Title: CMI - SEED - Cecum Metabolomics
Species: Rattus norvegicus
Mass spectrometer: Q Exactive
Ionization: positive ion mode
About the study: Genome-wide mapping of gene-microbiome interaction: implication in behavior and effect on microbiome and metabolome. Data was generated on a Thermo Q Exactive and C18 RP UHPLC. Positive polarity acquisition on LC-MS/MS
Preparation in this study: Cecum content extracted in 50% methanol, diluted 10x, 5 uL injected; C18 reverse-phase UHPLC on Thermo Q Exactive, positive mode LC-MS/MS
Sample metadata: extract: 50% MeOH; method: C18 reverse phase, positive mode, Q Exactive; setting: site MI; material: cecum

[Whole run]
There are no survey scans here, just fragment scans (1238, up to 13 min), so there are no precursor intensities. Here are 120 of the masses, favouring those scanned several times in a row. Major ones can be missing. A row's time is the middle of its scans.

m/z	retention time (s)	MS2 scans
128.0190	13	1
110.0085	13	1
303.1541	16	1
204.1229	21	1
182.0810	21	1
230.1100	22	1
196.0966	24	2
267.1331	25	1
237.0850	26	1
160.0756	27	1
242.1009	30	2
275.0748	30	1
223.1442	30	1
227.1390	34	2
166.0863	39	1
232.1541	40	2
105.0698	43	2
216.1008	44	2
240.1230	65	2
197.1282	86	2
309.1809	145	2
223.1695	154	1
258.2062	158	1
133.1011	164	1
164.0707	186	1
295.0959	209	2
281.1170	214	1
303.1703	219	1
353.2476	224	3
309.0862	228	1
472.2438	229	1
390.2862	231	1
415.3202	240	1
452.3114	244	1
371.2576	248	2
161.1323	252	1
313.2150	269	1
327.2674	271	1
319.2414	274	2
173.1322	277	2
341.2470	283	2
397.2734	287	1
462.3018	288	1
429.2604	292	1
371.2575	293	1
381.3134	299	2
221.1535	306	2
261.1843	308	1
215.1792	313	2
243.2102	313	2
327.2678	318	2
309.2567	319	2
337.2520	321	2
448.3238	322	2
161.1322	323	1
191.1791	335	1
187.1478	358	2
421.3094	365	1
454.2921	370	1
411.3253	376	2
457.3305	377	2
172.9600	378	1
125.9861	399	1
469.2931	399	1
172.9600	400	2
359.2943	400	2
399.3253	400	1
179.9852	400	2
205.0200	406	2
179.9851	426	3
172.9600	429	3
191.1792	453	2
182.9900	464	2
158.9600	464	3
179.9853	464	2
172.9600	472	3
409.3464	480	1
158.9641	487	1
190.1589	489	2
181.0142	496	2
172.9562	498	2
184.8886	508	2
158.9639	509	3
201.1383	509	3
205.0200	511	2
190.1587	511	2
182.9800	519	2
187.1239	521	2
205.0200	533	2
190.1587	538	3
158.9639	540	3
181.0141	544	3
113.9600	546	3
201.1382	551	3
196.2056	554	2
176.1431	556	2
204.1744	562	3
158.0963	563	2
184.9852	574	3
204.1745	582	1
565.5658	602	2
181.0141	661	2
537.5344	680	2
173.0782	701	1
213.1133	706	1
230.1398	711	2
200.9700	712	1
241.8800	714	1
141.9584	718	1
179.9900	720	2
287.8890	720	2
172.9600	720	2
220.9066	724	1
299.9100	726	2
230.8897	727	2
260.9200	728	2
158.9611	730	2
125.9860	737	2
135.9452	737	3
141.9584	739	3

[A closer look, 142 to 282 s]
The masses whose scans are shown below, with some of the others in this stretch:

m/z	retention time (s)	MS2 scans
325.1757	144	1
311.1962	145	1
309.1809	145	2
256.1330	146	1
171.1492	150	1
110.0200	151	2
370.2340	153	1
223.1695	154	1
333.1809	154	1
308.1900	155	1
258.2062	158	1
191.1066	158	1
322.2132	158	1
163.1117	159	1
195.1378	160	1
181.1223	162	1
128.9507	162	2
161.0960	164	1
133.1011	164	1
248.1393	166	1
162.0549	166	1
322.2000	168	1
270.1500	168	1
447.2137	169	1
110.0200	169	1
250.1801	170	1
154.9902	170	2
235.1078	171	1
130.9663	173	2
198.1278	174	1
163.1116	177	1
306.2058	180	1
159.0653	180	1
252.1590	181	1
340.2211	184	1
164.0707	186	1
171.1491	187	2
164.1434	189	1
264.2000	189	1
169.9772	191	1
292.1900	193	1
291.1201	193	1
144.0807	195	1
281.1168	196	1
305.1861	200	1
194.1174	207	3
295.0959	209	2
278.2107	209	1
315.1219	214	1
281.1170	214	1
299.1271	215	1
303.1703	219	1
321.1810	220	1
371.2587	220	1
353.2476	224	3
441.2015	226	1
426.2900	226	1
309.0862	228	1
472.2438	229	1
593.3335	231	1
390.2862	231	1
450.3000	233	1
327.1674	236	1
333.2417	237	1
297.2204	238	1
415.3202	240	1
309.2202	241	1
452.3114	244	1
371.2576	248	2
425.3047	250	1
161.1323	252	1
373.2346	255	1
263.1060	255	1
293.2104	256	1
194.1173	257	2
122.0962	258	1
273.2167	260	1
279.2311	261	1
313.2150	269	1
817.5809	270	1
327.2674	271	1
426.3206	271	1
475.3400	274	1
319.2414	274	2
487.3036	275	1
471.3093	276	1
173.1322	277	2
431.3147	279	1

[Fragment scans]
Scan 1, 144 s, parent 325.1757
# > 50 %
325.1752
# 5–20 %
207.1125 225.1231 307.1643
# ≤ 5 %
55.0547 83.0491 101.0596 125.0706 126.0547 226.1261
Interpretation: Ion formula probably C16H25N2O5+. A better scan would help confirm this. (p = 0.78).
Peak formulas, by exact mass:
  325.1752: C16H25N2O5+ precursor
  307.1643: C16H23N2O4+
  225.1231: C11H17N2O3+
  207.1125: C11H15N2O2+
  126.0547: C6H8NO2+
  125.0706: C6H9N2O+
  101.0596: C5H9O2+
  83.0491: C5H7O+
  55.0547: C4H7+

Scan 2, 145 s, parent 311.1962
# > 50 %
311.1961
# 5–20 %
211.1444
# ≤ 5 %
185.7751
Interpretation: Likely formula C16H26N2O4 ([M+H]+, ion C16H27N2O4+). A better scan would help confirm this. (p = 0.76).
Peak formulas, by exact mass:
  311.1961: C16H27N2O4+ precursor
  211.1444: C11H19N2O2+

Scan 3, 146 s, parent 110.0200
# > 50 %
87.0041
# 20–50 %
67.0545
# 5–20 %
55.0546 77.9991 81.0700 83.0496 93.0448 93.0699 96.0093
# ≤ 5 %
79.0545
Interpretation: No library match. Formula: undetermined.

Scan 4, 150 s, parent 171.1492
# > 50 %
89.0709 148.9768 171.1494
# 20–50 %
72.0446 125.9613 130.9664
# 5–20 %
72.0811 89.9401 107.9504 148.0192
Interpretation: Ion formula probably C9H19N2O+.

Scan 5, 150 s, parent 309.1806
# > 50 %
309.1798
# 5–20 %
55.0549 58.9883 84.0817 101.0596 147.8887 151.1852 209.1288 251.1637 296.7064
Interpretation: Ion formula probably C16H25N2O4+.

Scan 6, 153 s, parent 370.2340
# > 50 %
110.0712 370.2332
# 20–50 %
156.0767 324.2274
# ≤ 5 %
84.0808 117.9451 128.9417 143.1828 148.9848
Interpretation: Ion formula probably C18H32N3O5+. (p = 0.84).
Peak formulas, by exact mass:
  370.2332: C18H32N3O5+ precursor
  324.2274: C17H30N3O3+
  156.0767: C6H10N3O2+
  110.0712: C5H8N3+
  84.0808: C5H10N+

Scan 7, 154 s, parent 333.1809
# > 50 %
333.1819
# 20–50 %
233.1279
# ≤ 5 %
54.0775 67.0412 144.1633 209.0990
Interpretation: Likely formula C18H24N2O4 ([M+H]+, ion C18H25N2O4+). (p = 0.79).
Peak formulas, by exact mass:
  333.1819: C18H25N2O4+ precursor
  233.1279: C13H17N2O2+

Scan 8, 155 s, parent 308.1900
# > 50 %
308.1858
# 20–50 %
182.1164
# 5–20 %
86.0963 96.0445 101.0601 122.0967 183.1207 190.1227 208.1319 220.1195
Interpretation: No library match. Formula: undetermined. Fragments with one fitting formula: 122.0967 C8H12N+, 101.0601 C5H9O2+, 96.0445 C5H6NO+, 86.0963 C5H12N+.

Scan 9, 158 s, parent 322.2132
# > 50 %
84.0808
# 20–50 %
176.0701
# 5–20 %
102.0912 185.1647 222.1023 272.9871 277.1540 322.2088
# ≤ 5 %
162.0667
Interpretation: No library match. Formula candidates: C15H33NO4P+ 0.21; C17H28N3O3+ 0.09. Fragments with one fitting formula: 102.0912 C5H12NO+, 84.0808 C5H10N+.

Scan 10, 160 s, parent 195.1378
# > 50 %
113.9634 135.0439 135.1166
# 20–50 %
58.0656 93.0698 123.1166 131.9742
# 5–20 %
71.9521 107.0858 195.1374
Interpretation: Likely formula C12H18O2 ([M+H]+, ion C12H19O2+).

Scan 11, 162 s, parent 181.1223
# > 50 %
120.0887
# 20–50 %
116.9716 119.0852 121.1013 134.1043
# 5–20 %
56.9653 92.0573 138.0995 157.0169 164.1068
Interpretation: The ion is C11H17O2+. A better scan would help confirm this. Much of the strong signal is not assigned to this ion.

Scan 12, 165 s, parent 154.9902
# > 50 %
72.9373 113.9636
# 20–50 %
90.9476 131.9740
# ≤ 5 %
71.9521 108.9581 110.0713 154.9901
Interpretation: Reads as inorganic or metal-containing ion. (p = 0.80)

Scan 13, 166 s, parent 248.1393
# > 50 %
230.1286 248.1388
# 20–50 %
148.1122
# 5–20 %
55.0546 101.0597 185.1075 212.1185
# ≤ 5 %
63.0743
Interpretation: Ion formula probably C13H18N3O2+. A better scan would help confirm this. (p = 0.79).
Peak formulas, by exact mass:
  248.1388: C13H18N3O2+ precursor
  230.1286: C13H16N3O+
  212.1185: C13H14N3+
  185.1075: C12H13N2+
  148.1122: C10H14N+
  101.0597: C5H9O2+
  55.0546: C4H7+

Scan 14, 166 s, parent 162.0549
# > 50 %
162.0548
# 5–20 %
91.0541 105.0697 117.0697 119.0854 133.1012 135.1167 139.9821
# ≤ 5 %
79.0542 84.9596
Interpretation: Ion formula probably C9H8NO2+. A better scan would help confirm this.

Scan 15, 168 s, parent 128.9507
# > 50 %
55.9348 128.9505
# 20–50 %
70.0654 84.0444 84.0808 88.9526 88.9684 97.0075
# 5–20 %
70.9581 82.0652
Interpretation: Reads as inorganic or metal-containing ion. (p = 0.80)

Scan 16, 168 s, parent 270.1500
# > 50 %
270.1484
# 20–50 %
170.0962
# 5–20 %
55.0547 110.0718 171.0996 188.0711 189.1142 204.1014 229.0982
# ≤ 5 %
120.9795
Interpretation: Ion formula probably C17H20NO2+. (p = 0.78).
Peak formulas, by exact mass:
  270.1484: C17H20NO2+ precursor
  204.1014: C12H14NO2+
  189.1142: C12H15NO+•
  188.0711: C11H10NO2+
  170.0962: C12H12N+
  55.0547: C4H7+

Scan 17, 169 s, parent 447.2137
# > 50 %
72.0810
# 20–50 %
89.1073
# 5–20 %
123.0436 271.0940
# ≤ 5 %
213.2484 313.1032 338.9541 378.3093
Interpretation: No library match. Formula candidates: C24H27N6O3+ 0.18. Fragments with one fitting formula: 123.0436 C7H7O2+, 89.1073 C4H13N2+, 72.0810 C4H10N+.

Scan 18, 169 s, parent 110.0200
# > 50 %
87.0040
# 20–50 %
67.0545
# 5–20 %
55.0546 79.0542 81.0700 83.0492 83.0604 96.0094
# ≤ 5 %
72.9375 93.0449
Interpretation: Reads as inorganic or metal-containing ion. A better scan would help confirm this. (p = 0.90)

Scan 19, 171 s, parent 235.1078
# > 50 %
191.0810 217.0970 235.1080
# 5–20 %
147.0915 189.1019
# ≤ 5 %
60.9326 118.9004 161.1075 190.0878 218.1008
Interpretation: [M+H]+ of C12H14N2O3; best candidate, uncertain: 4-(2-hydroxyethyl)-6,7-dimethyl-1H-quinoxaline-2,3-dione, Cc1cc2[nH]c(=O)c(=O)n(CCO)c2cc1C. (p = 0.56).
Chance of each structure for C12H14N2O3 [M+H]+:
  4-(2-hydroxyethyl)-6,7-dimethyl-1H-quinoxaline-2,3-dione, Cc1cc2[nH]c(=O)c(=O)n(CCO)c2cc1C: 0.56
  none of these: 0.44
Peak formulas, by exact mass:
  235.1080: C12H15N2O3+ precursor
  217.0970: C12H13N2O2+
  191.0810: C10H11N2O2+
  189.1019: C11H13N2O+
  161.1075: C10H13N2+
  147.0915: C9H11N2+

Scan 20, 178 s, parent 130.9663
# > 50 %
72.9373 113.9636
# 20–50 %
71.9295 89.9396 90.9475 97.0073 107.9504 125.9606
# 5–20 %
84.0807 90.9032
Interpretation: Reads as inorganic or metal-containing ion. (p = 0.80)

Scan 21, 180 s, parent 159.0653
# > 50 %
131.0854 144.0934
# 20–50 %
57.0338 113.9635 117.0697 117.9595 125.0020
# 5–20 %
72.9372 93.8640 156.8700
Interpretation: Reads as inorganic or metal-containing ion. A better scan would help confirm this. (p = 0.78)

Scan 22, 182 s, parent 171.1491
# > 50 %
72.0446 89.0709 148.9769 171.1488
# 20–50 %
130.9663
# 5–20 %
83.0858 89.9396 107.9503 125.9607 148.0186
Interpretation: Ion formula probably C9H19N2O+.

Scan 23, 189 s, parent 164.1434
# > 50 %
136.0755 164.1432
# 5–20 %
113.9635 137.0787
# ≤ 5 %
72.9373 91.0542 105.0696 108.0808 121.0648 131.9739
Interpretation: The ion is C11H18N+.

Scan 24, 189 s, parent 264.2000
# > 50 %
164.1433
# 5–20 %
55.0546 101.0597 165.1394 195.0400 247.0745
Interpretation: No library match. Formula: undetermined. Fragments with one fitting formula: 55.0546 C4H7+.

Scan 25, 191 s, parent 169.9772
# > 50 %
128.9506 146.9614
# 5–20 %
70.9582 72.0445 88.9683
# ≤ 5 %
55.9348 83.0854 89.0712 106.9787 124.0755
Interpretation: Reads as inorganic or metal-containing ion. (p = 0.80)

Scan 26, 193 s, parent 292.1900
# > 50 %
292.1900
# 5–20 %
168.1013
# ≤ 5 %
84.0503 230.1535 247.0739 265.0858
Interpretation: Likely formula C17H25NO3 ([M+H]+, ion C17H26NO3+). (p = 0.77).
Peak formulas, by exact mass:
  292.1900: C17H26NO3+ precursor
  230.1535: C15H20NO+
  168.1013: C9H14NO2+

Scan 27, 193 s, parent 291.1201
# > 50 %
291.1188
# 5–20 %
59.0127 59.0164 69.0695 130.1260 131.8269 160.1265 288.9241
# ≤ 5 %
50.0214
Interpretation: Ion formula probably C14H20NaO5+. A better scan would help confirm this.

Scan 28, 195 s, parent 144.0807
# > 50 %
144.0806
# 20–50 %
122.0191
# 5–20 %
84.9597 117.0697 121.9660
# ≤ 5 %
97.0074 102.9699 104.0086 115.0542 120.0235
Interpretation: The ion is C10H10N+. Possibly formed in the source.

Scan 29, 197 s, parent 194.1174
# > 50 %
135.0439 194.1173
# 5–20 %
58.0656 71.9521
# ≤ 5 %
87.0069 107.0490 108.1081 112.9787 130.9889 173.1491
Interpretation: [M]+ of C11H16NO2; best candidate, uncertain: (4-carboxyphenyl)methyl-trimethylazanium, C[N+](C)(C)Cc1ccc(C(=O)O)cc1. (p = 0.57).
Chance of each structure for C11H16NO2 [M]+:
  (4-carboxyphenyl)methyl-trimethylazanium, C[N+](C)(C)Cc1ccc(C(=O)O)cc1: 0.57
  (3-carboxyphenyl)methyl-trimethylazanium, C[N+](C)(C)Cc1cccc(C(=O)O)c1: 0.06
  none of these: 0.37
Peak formulas, by exact mass:
  194.1173: C11H16NO2+ precursor
  135.0439: C8H7O2+
  107.0490: C7H7O+
  58.0656: C3H8N+

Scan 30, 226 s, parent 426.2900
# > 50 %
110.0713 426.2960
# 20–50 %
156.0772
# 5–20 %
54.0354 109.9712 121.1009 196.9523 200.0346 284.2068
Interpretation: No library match. Formula: undetermined. Fragments with one fitting formula: 121.1009 C9H13+, 110.0713 C5H8N3+.

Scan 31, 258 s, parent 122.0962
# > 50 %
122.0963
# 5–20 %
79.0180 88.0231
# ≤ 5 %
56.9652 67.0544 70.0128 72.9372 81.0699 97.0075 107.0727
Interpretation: Likely formula C8H11N ([M+H]+, ion C8H12N+).

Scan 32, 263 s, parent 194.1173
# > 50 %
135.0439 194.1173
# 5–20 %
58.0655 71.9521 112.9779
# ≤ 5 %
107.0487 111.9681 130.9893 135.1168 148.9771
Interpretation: Likely formula C11H16NO2 ([M]+, ion C11H16NO2+). (p = 0.79).
Chance of each structure for C11H16NO2 [M]+:
  (4-carboxyphenyl)methyl-trimethylazanium, C[N+](C)(C)Cc1ccc(C(=O)O)cc1: 0.48
  (3-carboxyphenyl)methyl-trimethylazanium, C[N+](C)(C)Cc1cccc(C(=O)O)c1: 0.03
  none of these: 0.49
Peak formulas, by exact mass:
  194.1173: C11H16NO2+ precursor
  135.0439: C8H7O2+
  107.0487: C7H7O+
  58.0655: C3H8N+

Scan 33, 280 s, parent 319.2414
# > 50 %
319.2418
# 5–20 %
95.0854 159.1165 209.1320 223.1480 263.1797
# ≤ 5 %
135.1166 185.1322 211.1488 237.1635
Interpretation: Ion formula probably C24H31+. This ion alone may not settle the call. (p = 0.89).
Peak formulas, by exact mass:
  319.2418: C24H31+ precursor
  263.1797: C20H23+
  237.1635: C18H21+
  223.1480: C17H19+
  211.1488: C16H19+
  209.1320: C16H17+
  185.1322: C14H17+
  159.1165: C12H15+
  135.1166: C10H15+
  95.0854: C7H11+

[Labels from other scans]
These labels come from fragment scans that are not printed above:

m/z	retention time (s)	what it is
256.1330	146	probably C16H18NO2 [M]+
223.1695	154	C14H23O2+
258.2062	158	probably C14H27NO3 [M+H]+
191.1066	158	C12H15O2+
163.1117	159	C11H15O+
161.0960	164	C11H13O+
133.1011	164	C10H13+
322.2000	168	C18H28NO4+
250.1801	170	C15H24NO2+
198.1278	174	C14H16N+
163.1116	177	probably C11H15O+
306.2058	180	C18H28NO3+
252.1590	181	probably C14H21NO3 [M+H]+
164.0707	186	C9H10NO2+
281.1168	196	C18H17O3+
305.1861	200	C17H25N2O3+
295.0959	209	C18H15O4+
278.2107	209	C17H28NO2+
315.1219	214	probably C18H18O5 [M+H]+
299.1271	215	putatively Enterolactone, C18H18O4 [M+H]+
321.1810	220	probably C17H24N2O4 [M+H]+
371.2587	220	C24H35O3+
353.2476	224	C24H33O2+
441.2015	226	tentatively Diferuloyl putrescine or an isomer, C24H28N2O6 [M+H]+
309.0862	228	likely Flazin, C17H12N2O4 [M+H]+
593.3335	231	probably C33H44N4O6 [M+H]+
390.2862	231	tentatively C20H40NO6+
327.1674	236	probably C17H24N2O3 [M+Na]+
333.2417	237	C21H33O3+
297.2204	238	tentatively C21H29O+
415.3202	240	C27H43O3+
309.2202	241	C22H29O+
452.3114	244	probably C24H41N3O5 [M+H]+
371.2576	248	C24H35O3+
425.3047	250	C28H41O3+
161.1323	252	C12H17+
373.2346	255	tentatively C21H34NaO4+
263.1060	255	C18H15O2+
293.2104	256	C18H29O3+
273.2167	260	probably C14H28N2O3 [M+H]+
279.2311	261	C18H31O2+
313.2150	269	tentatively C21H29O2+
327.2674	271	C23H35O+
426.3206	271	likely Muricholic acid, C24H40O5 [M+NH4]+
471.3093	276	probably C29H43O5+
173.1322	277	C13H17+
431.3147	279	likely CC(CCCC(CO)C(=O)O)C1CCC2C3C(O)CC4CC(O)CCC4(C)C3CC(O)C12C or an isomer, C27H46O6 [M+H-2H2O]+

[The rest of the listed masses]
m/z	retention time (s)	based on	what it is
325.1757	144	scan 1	tentatively C16H25N2O5+
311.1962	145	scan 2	probably C16H26N2O4 [M+H]+
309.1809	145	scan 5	tentatively C16H25N2O4+
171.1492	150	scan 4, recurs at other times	tentatively C9H19N2O+ (perhaps background, or a peak's tail)
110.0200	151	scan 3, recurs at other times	unknown (perhaps background, or a peak's tail)
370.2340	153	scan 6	tentatively C18H32N3O5+
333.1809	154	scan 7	probably C18H24N2O4 [M+H]+
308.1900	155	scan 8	unknown
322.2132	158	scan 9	unknown
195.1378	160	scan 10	probably C12H18O2 [M+H]+
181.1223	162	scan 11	probably C11H17O2+ (the spectrum may be mixed)
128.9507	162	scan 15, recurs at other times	probably an inorganic or metal-containing ion (perhaps background, or a peak's tail)
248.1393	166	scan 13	tentatively C13H18N3O2+
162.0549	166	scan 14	tentatively C9H8NO2+
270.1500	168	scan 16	tentatively C17H20NO2+
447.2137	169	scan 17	unknown
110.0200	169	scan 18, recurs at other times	probably an inorganic or metal-containing ion (perhaps background, or a peak's tail)
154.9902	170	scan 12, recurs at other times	probably an inorganic or metal-containing ion (perhaps background, or a peak's tail)
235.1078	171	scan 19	tentatively 4-(2-hydroxyethyl)-6,7-dimethyl-1H-quinoxaline-2,3-dione, C12H14N2O3 [M+H]+
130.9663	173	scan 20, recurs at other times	probably an inorganic or metal-containing ion (perhaps background, or a peak's tail)
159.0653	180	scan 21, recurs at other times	probably an inorganic or metal-containing ion (perhaps background, or a peak's tail)
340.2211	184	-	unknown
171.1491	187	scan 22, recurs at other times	tentatively C9H19N2O+ (perhaps background, or a peak's tail)
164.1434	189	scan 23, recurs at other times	probably C11H18N+ (perhaps background, or a peak's tail)
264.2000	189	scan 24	unknown
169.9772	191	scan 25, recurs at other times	probably an inorganic or metal-containing ion (perhaps background, or a peak's tail)
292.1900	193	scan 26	probably C17H25NO3 [M+H]+
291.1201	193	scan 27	tentatively C14H20NaO5+
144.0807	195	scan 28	probably C10H10N+
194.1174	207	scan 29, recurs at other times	tentatively (4-carboxyphenyl)methyl-trimethylazanium, C11H16NO2 [M]+, usually a lab contaminant (perhaps background, or a peak's tail)
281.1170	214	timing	probably [M+H-H2O]+ of the molecule that gives 299.1271 (putatively Enterolactone)
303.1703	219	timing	probably [M+H-H2O]+ of the molecule that gives 321.1810 (C17H24N2O4)
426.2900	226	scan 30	unknown
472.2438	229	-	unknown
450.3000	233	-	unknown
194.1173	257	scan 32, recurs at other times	probably C11H16NO2 [M]+ (perhaps background, or a peak's tail)
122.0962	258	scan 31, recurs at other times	probably C8H11N [M+H]+ (perhaps background, or a peak's tail)
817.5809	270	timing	probably [2M+H]+ of the molecule that gives 426.3206 (likely Muricholic acid)
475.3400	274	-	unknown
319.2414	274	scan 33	tentatively C24H31+
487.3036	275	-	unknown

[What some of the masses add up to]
- At 215 s, 2 masses probably come from one molecule, putatively Enterolactone (C18H18O4): 299.1271 [M+H]+ and 281.1170 [M+H-H2O]+.
- At 220 s, 2 masses probably come from one molecule, C17H24N2O4: 321.1810 [M+H]+ and 303.1703 [M+H-H2O]+.
- At 271 s, 2 masses probably come from one molecule, likely Muricholic acid (C24H40O5): 426.3206 [M+NH4]+ and 817.5809 [2M+H]+.